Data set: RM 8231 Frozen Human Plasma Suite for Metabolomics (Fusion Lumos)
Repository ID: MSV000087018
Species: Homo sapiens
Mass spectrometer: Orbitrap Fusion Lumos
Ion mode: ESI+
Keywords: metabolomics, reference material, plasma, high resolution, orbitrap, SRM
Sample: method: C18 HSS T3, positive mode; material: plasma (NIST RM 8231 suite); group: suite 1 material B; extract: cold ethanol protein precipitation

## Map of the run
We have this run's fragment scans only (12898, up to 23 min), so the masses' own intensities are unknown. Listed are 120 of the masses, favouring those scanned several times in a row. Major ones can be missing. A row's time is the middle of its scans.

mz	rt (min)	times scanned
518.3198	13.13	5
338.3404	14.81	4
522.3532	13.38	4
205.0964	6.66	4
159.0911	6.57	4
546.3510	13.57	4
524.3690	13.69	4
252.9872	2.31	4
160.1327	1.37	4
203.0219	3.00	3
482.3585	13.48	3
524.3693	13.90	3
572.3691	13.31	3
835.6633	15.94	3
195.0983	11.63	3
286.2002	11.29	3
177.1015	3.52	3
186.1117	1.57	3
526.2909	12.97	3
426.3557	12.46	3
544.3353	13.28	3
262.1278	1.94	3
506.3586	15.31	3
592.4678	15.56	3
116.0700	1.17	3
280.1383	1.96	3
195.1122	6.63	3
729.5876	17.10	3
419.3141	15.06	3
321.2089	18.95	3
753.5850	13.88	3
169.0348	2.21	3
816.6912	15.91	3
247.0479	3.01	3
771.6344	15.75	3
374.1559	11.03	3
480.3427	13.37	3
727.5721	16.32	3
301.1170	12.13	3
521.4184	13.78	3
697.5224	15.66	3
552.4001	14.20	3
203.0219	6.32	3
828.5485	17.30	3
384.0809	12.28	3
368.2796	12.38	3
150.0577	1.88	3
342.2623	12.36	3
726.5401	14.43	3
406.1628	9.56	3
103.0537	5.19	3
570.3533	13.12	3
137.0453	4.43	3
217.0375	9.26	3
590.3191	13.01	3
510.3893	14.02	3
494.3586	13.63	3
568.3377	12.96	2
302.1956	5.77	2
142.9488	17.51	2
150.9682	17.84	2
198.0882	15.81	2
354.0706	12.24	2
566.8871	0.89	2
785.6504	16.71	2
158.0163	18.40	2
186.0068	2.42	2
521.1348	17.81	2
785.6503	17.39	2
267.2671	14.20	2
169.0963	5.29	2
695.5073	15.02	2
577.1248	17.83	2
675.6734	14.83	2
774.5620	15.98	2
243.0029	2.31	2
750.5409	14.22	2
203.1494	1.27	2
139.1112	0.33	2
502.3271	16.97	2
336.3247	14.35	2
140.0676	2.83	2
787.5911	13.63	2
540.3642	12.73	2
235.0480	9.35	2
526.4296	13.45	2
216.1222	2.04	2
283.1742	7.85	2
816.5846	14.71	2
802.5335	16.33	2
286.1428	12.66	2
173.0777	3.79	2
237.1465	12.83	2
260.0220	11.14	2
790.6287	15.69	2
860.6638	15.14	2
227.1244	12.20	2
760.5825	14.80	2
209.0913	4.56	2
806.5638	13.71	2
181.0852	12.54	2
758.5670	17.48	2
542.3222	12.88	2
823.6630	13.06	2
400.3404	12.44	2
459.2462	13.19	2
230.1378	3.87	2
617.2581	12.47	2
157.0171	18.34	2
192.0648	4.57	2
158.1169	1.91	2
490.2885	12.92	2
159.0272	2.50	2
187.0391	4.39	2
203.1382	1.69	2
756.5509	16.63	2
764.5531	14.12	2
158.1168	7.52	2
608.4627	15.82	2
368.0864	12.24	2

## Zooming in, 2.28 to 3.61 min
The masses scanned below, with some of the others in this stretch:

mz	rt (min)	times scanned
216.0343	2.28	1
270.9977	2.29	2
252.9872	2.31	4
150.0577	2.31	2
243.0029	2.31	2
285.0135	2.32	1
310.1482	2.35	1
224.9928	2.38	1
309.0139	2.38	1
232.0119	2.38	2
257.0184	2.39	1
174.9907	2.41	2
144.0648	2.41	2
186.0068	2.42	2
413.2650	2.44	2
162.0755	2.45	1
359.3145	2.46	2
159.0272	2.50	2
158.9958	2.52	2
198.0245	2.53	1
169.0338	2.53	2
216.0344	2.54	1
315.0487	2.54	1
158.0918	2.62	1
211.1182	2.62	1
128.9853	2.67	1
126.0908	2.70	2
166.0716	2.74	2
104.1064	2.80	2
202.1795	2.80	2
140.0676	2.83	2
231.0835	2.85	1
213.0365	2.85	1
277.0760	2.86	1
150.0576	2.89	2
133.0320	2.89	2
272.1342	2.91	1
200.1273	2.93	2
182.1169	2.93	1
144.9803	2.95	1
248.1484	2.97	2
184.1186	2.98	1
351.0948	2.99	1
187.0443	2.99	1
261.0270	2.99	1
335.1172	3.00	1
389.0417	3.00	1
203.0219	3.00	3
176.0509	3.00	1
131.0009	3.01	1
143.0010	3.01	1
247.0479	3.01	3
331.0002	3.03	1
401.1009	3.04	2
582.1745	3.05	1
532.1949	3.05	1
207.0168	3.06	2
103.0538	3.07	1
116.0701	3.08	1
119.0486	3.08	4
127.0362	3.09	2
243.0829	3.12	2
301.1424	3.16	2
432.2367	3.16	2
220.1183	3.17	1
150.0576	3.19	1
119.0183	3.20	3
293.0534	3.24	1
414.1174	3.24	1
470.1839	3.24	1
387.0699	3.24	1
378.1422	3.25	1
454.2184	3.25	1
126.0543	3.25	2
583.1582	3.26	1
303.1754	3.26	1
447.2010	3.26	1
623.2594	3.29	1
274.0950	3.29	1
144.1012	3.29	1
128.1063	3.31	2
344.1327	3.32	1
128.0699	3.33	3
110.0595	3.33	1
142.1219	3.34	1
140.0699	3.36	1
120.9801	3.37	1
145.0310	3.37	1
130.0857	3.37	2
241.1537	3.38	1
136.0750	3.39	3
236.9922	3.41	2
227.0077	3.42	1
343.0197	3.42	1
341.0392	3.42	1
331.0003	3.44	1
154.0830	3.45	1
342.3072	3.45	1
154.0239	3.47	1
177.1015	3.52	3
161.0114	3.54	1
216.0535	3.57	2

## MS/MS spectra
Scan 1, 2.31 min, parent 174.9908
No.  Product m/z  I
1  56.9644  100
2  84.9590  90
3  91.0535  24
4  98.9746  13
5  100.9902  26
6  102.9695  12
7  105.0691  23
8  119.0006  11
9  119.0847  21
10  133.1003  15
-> Probably not a sample metabolite as such: calcium adduct ion, CaC4H7O5+. This scan alone may not settle the call. Estimated probability 0.91.

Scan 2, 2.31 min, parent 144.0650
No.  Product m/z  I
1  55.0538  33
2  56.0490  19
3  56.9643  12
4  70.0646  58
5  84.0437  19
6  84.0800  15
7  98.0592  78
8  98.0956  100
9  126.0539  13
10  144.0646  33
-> The ion is C6H10NO3+. Estimated probability 0.95.
Peak assignments:
- 144.0646: C6H10NO3+ precursor
- 126.0539: C6H8NO2+ (H2O lost)
- 98.0592: C5H8NO+ (CH2O2 lost)
- 84.0437: C4H6NO+ (C2H4O2 lost)
- 70.0646: C4H8N+ (C2H2O3 lost)
- 56.0490: C3H6N+ (C3H4O3 lost)
- 55.0538: C4H7+ (C2H3NO3 lost)

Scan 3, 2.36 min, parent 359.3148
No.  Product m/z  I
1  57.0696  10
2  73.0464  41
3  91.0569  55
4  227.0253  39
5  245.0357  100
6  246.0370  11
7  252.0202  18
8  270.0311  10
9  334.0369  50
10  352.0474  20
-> The ion is C21H43O4+. Some main peaks are unassigned, so the spectrum may be mixed.

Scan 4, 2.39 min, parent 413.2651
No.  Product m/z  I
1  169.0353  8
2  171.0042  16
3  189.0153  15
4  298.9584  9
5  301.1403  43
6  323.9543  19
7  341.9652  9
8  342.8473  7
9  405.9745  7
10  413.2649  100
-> The ion is C24H38NaO4+.

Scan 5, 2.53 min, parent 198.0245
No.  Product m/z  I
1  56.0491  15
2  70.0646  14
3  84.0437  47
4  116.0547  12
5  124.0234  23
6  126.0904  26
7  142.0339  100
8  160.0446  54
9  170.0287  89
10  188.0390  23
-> Neutral losses: CO to 170.0287, C2H2O3 to 124.0234.

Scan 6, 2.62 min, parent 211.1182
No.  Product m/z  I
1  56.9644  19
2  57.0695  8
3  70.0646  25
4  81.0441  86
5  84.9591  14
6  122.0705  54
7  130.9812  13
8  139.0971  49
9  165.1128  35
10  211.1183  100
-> C9H15N4O2+; most likely C9H14N4O2 as [M+H]+. No structure assigned. Estimated probability 0.91.
Structure candidates for C9H14N4O2 [M+H]+, most likely first:
- Cc1ncc(CNC(=O)C(C)O)c(N)n1 (in silico) (18%)
- other (82%)
Peak assignments:
- 211.1183: C9H15N4O2+ precursor
- 165.1128: C8H13N4+ (CH2O2 lost)
- 139.0971: C6H11N4+ (C3H4O2 lost)
- 122.0705: C6H8N3+ (C3H7NO2 lost)
- 81.0441: C4H5N2+
- 70.0646: C4H8N+
- 57.0695: C4H9+

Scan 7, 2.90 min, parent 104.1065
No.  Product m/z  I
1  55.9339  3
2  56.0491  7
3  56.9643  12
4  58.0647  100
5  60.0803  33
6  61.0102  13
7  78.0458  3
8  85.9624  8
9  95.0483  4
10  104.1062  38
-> [M]+ of C5H14NO; best candidate, uncertain: Choline, C[N+](C)(C)CCO. This spectrum alone may not be enough to confirm it. Estimated probability 0.61.
Structure candidates for C5H14NO [M]+, most likely first:
- Choline, C[N+](C)(C)CCO (61%)
- other (39%)
Peak assignments:
- 104.1062: C5H14NO+ precursor
- 60.0803: C3H10N+ (C2H4O lost)
- 58.0647: C3H8N+ (C2H6O lost)
- 56.0491: C3H6N+

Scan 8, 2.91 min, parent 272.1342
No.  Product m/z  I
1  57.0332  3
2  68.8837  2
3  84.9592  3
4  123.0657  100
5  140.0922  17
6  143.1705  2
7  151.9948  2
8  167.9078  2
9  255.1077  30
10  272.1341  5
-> C10H18N5O4+; most likely C10H17N5O4 as [M+H]+. No structure assigned. Estimated probability 0.99. Class: Purine nucleosides.
Peak assignments:
- 272.1341: C10H18N5O4+ precursor
- 255.1077: C10H15N4O4+ (NH3 lost)
- 140.0922: C5H10N5+
- 123.0657: C5H7N4+

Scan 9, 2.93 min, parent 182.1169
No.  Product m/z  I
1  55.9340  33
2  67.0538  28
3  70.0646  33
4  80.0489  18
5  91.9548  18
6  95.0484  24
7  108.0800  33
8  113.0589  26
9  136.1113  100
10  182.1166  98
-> The ion is C10H16NO2+. Estimated probability 0.99.
Peak assignments:
- 182.1166: C10H16NO2+ precursor
- 136.1113: C9H14N+ (CH2O2 lost)
- 113.0589: C6H9O2+ (C4H7N lost)
- 108.0800: C7H10N+ (C3H6O2 lost)
- 95.0484: C6H7O+ (C4H9NO lost)
- 80.0489: C5H6N+
- 70.0646: C4H8N+
- 67.0538: C5H7+

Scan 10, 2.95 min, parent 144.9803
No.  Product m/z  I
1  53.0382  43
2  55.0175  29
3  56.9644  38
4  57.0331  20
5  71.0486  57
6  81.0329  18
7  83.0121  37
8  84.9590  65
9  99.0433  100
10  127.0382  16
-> Neutral losses: C2H4O2 to 84.9590. Fragments with one fitting formula: 83.0121 C4H3O2+.

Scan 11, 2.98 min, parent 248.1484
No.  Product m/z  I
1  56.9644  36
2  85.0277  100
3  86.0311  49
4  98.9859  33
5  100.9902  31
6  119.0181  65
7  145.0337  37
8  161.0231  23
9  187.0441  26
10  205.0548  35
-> acylcarnitine; CAR 4:0;O; C11H21NO5; [M+H]+.
Peak assignments:
- 85.0277: C4H5O2+

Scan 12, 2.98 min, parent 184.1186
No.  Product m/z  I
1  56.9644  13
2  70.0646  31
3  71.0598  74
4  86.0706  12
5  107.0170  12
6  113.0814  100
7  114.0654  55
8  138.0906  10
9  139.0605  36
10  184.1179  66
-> C7H14N5O+; most likely C7H13N5O as [M+H]+. No structure assigned. Estimated probability 0.93.
Peak assignments:
- 184.1179: C7H14N5O+ precursor
- 139.0605: C5H7N4O+ (C2H7N lost)
- 114.0654: C4H8N3O+ (C3H6N2 lost)
- 113.0814: C4H9N4+ (C3H5NO lost)
- 86.0706: C3H8N3+ (C4H6N2O lost)
- 71.0598: C3H7N2+
- 70.0646: C4H8N+

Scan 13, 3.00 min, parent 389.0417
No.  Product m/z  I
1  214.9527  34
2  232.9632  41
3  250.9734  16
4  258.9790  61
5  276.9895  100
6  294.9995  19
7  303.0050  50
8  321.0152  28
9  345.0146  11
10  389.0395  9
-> Tentative formulas, best first: C13H19NaO8PS+ 0.15.

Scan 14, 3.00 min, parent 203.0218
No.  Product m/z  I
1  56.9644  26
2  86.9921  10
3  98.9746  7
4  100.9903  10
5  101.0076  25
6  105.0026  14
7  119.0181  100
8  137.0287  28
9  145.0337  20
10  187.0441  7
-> Probably not a sample metabolite as such: calcium adduct ion, CaC6H11O5+. This scan alone may not settle the call. Estimated probability 0.85.

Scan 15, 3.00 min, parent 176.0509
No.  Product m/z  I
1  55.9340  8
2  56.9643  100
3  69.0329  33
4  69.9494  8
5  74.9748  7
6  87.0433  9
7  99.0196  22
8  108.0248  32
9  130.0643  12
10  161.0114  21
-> Fragments with one fitting formula: 130.0643 C9H8N+.

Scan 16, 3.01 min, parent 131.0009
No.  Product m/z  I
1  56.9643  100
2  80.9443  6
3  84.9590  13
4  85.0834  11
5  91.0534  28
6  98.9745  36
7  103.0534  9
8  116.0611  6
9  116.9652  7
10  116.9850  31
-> Probably not a sample metabolite as such: calcium adduct ion, CaC3H7O3+. Estimated probability 0.85.

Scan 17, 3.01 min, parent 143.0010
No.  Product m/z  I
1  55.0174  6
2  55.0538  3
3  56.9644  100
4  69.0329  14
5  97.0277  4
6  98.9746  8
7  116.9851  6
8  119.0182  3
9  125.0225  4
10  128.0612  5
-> Probably not a sample metabolite as such: calcium adduct ion, CaC4H7O3+. Estimated probability 0.73.

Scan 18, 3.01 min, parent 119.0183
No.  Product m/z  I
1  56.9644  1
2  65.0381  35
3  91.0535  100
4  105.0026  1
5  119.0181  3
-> Probably not a sample metabolite as such: magnesium adduct ion, MgC2H7O4+. This scan alone may not settle the call. Estimated probability 0.85.

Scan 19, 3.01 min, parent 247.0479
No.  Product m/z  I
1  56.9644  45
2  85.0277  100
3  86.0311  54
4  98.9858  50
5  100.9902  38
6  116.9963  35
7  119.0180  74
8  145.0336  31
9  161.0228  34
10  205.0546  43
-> Probably not a sample metabolite as such: calcium adduct ion, CaC8H15O6+. This scan alone may not settle the call. Estimated probability 0.93.

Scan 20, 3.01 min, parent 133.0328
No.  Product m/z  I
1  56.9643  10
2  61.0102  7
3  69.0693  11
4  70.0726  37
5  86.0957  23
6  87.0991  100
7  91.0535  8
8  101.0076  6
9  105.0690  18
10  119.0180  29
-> Fragments with one fitting formula: 69.0693 C5H9+.

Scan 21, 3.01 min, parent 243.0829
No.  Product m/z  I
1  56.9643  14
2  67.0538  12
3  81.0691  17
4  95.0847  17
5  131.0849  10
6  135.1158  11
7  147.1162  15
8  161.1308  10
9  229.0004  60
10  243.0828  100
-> Fragments with one fitting formula: 131.0849 C10H11+, 81.0691 C6H9+, 67.0538 C5H7+.

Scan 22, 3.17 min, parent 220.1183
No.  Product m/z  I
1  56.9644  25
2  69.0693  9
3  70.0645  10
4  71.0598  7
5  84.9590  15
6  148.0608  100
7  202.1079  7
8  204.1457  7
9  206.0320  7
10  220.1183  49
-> [M+H]+ of C10H13N5O, probably Zeatin, CC(=CCNc1nc[nH]c2ncnc1-2)CO. Estimated probability 0.72.
Structure candidates for C10H13N5O [M+H]+, most likely first:
- Zeatin, CC(=CCNc1nc[nH]c2ncnc1-2)CO (72%)
- 3-ethyl-1-([1,2,4]triazolo[4,3-a]pyrazin-8-yl)azetidin-3-ol, CCC1(O)CN(c2nccn3cnnc23)C1 (6%)
- 3-ethyl-1-(7H-purin-6-yl)azetidin-3-ol, CCC1(O)CN(c2ncnc3nc[nH]c23)C1 (3%)
- 1-(7H-purin-6-yl)piperidin-4-ol, OC1CCN(c2ncnc3nc[nH]c23)CC1 (3%)
- other (16%)
Peak assignments:
- 220.1183: C10H14N5O+ precursor
- 202.1079: C10H12N5+ (H2O lost)
- 148.0608: C6H6N5+ (*CNc1nc[nH]c2ncnc1-2)
- 71.0598: C3H7N2+
- 70.0645: C4H8N+
- 69.0693: C5H9+

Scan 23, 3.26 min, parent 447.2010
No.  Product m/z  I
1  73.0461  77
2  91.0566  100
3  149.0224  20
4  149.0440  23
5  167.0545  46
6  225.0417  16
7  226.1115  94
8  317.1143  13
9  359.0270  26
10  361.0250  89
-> Not annotated.

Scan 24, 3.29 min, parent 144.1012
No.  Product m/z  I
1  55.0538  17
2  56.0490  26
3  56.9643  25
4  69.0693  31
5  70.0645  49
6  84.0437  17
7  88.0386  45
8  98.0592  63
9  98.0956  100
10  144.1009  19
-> The ion is C7H14NO2+. Estimated probability 0.99.
Peak assignments:
- 144.1009: C7H14NO2+ precursor
- 98.0956: C6H12N+ (CH2O2 lost)
- 98.0592: C5H8NO+ (C2H6O lost)
- 88.0386: C3H6NO2+ (C4H8 lost)
- 84.0437: C4H6NO+ (C3H8O lost)
- 70.0645: C4H8N+ (C3H6O2 lost)
- 69.0693: C5H9+ (C2H5NO2 lost)
- 56.0490: C3H6N+ (C4H8O2 lost)
- 55.0538: C4H7+ (C3H7NO2 lost)

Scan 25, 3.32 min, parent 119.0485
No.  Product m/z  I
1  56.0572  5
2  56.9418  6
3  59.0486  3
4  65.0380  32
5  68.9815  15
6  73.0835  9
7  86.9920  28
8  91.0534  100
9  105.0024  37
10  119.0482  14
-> The ion is C8H7O+. May be an in-source fragment. Estimated probability 0.97.
Peak assignments:
- 119.0482: C8H7O+ precursor
- 91.0534: C7H7+ (CO lost)
- 65.0380: C5H5+ (C3H2O lost)

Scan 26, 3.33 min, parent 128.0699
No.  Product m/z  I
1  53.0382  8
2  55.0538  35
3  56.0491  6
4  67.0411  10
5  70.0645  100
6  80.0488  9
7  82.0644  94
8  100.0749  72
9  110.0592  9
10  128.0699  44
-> The ion is C6H10NO2+. Estimated probability 0.99.
Peak assignments:
- 128.0699: C6H10NO2+ precursor
- 110.0592: C6H8NO+ (H2O lost)
- 100.0749: C5H10NO+ (CO lost)
- 82.0644: C5H8N+ (CH2O2 lost)
- 80.0488: C5H6N+ (CH4O2 lost)
- 70.0645: C4H8N+ (C2H2O2 lost)
- 56.0491: C3H6N+ (C3H4O2 lost)
- 55.0538: C4H7+ (C2H3NO2 lost)
- 53.0382: C4H5+ (C2H5NO2 lost)

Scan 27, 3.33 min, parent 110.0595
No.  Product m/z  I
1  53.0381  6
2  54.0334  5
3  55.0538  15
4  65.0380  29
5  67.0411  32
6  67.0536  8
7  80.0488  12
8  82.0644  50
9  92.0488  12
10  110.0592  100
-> The ion is C6H8NO+. Estimated probability 1.00.
Peak assignments:
- 110.0592: C6H8NO+ precursor
- 92.0488: C6H6N+ (H2O lost)
- 82.0644: C5H8N+ (CO lost)
- 80.0488: C5H6N+ (CH2O lost)
- 67.0536: C5H7+ (HNCO lost)
- 65.0380: C5H5+ (CH3NO lost)
- 55.0538: C4H7+ (C2HNO lost)
- 54.0334: C3H4N+ (C3H4O lost)
- 53.0381: C4H5+ (C2H3NO lost)

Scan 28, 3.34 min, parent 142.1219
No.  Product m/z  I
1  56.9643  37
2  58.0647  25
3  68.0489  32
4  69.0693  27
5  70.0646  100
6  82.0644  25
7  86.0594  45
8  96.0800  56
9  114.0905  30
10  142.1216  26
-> The ion is C8H16NO+. Estimated probability 0.93.
Peak assignments:
- 142.1216: C8H16NO+ precursor
- 114.0905: C6H12NO+ (C2H4 lost)
- 96.0800: C6H10N+ (C2H6O lost)
- 86.0594: C4H8NO+ (C4H8 lost)
- 82.0644: C5H8N+ (C3H8O lost)
- 70.0646: C4H8N+ (C4H8O lost)
- 69.0693: C5H9+ (C3H7NO lost)
- 68.0489: C4H6N+ (C4H10O lost)
- 58.0647: C3H8N+ (C5H8O lost)

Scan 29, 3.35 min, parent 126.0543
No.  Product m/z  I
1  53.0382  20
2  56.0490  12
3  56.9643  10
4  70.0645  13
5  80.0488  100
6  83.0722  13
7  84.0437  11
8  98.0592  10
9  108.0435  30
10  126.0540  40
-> C6H8NO2+; most likely C6H7NO2 as [M+H]+. No structure assigned. Estimated probability 0.77.
Structure candidates for C6H7NO2 [M+H]+, most likely first:
- 4-Aminocatechol, Nc1ccc(O)c(O)c1 (12%)
- 4-iminocyclohexa-1,5-diene-1,3-diol, N=C1C=CC(O)=CC1O (4%)
- 3-aminobenzene-1,2-diol, Nc1cccc(O)c1O (3%)
- other (81%)
Peak assignments:
- 126.0540: C6H8NO2+ precursor
- 108.0435: C6H6NO+ (H2O lost)
- 98.0592: C5H8NO+ (CO lost)
- 84.0437: C4H6NO+ (C2H2O lost)
- 80.0488: C5H6N+ (CH2O2 lost)
- 70.0645: C4H8N+ (C2O2 lost)
- 56.0490: C3H6N+ (C3H2O2 lost)
- 53.0382: C4H5+ (C2H3NO2 lost)

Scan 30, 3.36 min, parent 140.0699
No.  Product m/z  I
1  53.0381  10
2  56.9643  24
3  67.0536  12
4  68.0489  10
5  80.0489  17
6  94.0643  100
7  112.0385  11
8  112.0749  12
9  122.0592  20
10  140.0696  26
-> The ion is C7H10NO2+. Estimated probability 1.00.
Structure candidates, most likely first:
- deferiprone, Cc1c(O)c(=O)ccn1C as [M+H]+ (7%)
- 5-(hydroxymethyl)-1-methylpyrrole-2-carbaldehyde, Cn1c(C=O)ccc1CO as [M+H]+ (6%)
- 1,4-dimethylpyridin-1-ium-2,3-diol, Cc1cc[n+](C)c(O)c1O as [M+H]+ (3%)
- other (84%)
Peak assignments:
- 140.0696: C7H10NO2+ precursor
- 122.0592: C7H8NO+ (H2O lost)
- 112.0749: C6H10NO+ (CO lost)
- 112.0385: C5H6NO2+ (C2H4 lost)
- 94.0643: C6H8N+ (CH2O2 lost)
- 80.0489: C5H6N+ (C2H4O2 lost)
- 68.0489: C4H6N+ (C3H4O2 lost)
- 67.0536: C5H7+ (C2H3NO2 lost)
- 53.0381: C4H5+ (C3H5NO2 lost)

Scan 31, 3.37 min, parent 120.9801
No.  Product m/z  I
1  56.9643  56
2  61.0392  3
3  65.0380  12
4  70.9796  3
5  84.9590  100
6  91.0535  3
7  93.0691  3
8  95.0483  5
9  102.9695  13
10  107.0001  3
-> Probably not a sample metabolite as such: calcium adduct ion, CaCH5O4+. Estimated probability 0.56.

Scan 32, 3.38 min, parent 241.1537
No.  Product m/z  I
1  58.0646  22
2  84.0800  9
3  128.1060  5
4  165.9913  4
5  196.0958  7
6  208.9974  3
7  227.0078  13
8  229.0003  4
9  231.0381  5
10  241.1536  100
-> The ion is C12H21N2O3+. Estimated probability 0.90.
Peak assignments:
- 241.1536: C12H21N2O3+ precursor
- 196.0958: C10H14NO3+ (C2H7N lost)
- 128.1060: C7H14NO+
- 84.0800: C5H10N+
- 58.0646: C3H8N+

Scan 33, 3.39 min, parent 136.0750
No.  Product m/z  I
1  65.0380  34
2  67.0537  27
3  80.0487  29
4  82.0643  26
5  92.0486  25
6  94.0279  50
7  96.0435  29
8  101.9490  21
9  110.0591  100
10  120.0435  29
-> The ion is C8H10NO+. Estimated probability 1.00.
Peak assignments:
- 120.0435: C7H6NO+ (CH4 lost)
- 110.0591: C6H8NO+ (C2H2 lost)
- 96.0435: C5H6NO+ (C3H4 lost)
- 94.0279: C5H4NO+ (C3H6 lost)
- 92.0486: C6H6N+ (C2H4O lost)
- 82.0643: C5H8N+ (C3H2O lost)
- 80.0487: C5H6N+ (C3H4O lost)
- 67.0537: C5H7+ (C3H3NO lost)
- 65.0380: C5H5+ (C3H5NO lost)

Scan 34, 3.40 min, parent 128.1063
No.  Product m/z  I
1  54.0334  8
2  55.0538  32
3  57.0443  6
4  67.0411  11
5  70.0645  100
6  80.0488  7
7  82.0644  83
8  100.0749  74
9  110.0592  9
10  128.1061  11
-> The ion is C7H14NO+. Estimated probability 0.92.
Peak assignments:
- 128.1061: C7H14NO+ precursor
- 100.0749: C5H10NO+ (C2H4 lost)
- 82.0644: C5H8N+ (C2H6O lost)
- 80.0488: C5H6N+
- 70.0645: C4H8N+ (C3H6O lost)
- 55.0538: C4H7+ (C3H7NO lost)
- 54.0334: C3H4N+ (C4H10O lost)

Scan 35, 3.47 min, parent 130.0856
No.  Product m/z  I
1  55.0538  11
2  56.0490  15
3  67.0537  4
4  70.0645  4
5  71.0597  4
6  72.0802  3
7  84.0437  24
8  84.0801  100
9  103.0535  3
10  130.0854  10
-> The ion is C6H12NO2+. Estimated probability 1.00.
Peak assignments:
- 130.0854: C6H12NO2+ precursor
- 84.0801: C5H10N+ (CH2O2 lost)
- 84.0437: C4H6NO+ (C2H6O lost)
- 70.0645: C4H8N+ (C2H4O2 lost)
- 56.0490: C3H6N+ (C3H6O2 lost)
- 55.0538: C4H7+ (C2H5NO2 lost)

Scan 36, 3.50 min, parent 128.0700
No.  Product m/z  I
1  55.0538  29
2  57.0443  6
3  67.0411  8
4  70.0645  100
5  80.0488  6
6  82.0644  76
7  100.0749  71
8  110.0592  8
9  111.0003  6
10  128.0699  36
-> The ion is C6H10NO2+. Estimated probability 0.99.
Peak assignments:
- 128.0699: C6H10NO2+ precursor
- 110.0592: C6H8NO+ (H2O lost)
- 100.0749: C5H10NO+ (CO lost)
- 82.0644: C5H8N+ (CH2O2 lost)
- 80.0488: C5H6N+ (CH4O2 lost)
- 70.0645: C4H8N+ (C2H2O2 lost)
- 55.0538: C4H7+ (C2H3NO2 lost)

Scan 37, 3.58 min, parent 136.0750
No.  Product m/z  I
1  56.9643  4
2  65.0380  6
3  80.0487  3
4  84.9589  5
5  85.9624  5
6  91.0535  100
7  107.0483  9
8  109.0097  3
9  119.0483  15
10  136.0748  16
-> The ion is C8H10NO+. Estimated probability 1.00. Class: Phenols.
Peak assignments:
- 136.0748: C8H10NO+ precursor
- 119.0483: C8H7O+ (NH3 lost)
- 107.0483: C7H7O+ (CH3N lost)
- 91.0535: C7H7+ (CH3NO lost)
- 65.0380: C5H5+ (C3H5NO lost)

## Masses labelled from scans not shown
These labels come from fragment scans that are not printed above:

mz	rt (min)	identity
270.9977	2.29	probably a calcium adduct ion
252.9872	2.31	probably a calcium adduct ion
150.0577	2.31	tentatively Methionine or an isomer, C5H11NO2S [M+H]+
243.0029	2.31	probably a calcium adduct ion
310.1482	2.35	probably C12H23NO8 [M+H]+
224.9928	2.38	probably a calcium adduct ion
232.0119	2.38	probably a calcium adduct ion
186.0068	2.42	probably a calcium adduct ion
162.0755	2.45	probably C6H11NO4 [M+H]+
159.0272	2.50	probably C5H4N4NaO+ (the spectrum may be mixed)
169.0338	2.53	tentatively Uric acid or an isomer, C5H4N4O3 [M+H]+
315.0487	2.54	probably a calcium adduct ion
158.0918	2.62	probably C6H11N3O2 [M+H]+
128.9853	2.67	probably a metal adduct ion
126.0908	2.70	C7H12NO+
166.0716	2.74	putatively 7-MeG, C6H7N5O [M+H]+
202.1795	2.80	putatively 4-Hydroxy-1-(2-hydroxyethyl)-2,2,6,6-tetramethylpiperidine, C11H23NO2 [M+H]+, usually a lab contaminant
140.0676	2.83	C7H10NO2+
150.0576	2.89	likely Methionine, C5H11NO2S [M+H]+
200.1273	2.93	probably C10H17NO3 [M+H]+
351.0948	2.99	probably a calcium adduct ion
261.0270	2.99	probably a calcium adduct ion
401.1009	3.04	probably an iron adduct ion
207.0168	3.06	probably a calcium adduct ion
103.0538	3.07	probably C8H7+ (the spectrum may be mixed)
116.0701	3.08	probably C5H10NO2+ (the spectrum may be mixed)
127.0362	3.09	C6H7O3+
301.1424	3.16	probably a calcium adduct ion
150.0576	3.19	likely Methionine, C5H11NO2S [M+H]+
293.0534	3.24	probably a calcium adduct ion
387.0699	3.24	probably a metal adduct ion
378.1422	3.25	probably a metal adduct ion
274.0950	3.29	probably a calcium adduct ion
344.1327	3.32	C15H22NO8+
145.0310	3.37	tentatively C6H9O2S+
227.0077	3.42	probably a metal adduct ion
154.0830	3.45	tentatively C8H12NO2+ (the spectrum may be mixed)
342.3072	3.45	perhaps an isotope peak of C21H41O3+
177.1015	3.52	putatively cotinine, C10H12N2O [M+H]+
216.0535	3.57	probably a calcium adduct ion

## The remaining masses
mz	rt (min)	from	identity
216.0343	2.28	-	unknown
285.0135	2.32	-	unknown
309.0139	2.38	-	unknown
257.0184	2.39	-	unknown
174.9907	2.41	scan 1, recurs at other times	probably a calcium adduct ion (perhaps background, or a peak's tail)
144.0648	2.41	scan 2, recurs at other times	C6H10NO3+ (perhaps background, or a peak's tail)
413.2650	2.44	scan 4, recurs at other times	probably C24H38NaO4+ (perhaps background, or a peak's tail)
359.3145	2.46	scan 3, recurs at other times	probably C21H43O4+ (the spectrum may be mixed) (perhaps background, or a peak's tail)
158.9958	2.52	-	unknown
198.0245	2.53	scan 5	unknown
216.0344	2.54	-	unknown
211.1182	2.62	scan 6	probably C9H14N4O2 [M+H]+
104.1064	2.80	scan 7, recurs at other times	tentatively Choline, C5H14NO [M]+ (perhaps background, or a peak's tail)
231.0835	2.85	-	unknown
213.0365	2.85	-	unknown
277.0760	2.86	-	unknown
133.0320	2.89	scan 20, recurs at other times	unknown (perhaps background, or a peak's tail)
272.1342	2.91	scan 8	probably C10H17N5O4 [M+H]+
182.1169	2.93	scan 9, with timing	probably [M+H-H2O]+ of the molecule that gives 200.1273 (C10H17NO3)
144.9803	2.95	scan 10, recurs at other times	unknown (perhaps background, or a peak's tail)
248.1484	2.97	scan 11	CAR 4:0;O, C11H21NO5 [M+H]+
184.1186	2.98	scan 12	probably C7H13N5O [M+H]+
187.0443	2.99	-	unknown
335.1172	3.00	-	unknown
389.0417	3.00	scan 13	unknown
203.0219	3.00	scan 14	probably a calcium adduct ion
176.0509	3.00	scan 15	unknown
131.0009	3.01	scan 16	probably a calcium adduct ion
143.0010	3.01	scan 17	probably a calcium adduct ion
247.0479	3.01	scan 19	probably a calcium adduct ion
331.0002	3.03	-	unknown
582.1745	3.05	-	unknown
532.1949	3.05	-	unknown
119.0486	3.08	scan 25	C8H7O+
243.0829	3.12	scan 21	unknown
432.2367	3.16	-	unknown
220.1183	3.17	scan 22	likely Zeatin, C10H13N5O [M+H]+
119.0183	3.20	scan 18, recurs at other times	probably a magnesium adduct ion (perhaps background, or a peak's tail)
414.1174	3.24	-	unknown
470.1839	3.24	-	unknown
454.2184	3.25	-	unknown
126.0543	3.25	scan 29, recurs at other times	probably C6H7NO2 [M+H]+ (perhaps background, or a peak's tail)
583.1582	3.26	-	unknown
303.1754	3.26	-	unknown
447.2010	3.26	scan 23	unknown
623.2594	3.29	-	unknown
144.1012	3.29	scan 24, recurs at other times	C7H14NO2+ (perhaps background, or a peak's tail)
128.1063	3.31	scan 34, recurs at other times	C7H14NO+ (perhaps background, or a peak's tail)
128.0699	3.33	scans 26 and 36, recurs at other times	C6H10NO2+ (perhaps background, or a peak's tail)
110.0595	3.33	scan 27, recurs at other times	C6H8NO+ (perhaps background, or a peak's tail)
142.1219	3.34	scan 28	C8H16NO+
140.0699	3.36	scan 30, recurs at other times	C7H10NO2+ (perhaps background, or a peak's tail)
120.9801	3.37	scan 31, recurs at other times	probably a calcium adduct ion (perhaps background, or a peak's tail)
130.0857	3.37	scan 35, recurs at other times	C6H12NO2+ (perhaps background, or a peak's tail)
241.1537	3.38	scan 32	C12H21N2O3+
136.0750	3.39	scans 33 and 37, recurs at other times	C8H10NO+ (perhaps background, or a peak's tail)
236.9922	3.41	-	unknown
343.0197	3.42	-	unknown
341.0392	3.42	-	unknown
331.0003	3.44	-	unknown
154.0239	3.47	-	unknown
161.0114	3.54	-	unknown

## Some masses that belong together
- At 2.93 min, 2 masses probably come from one molecule, C10H17NO3: 200.1273 [M+H]+ and 182.1169 [M+H-H2O]+.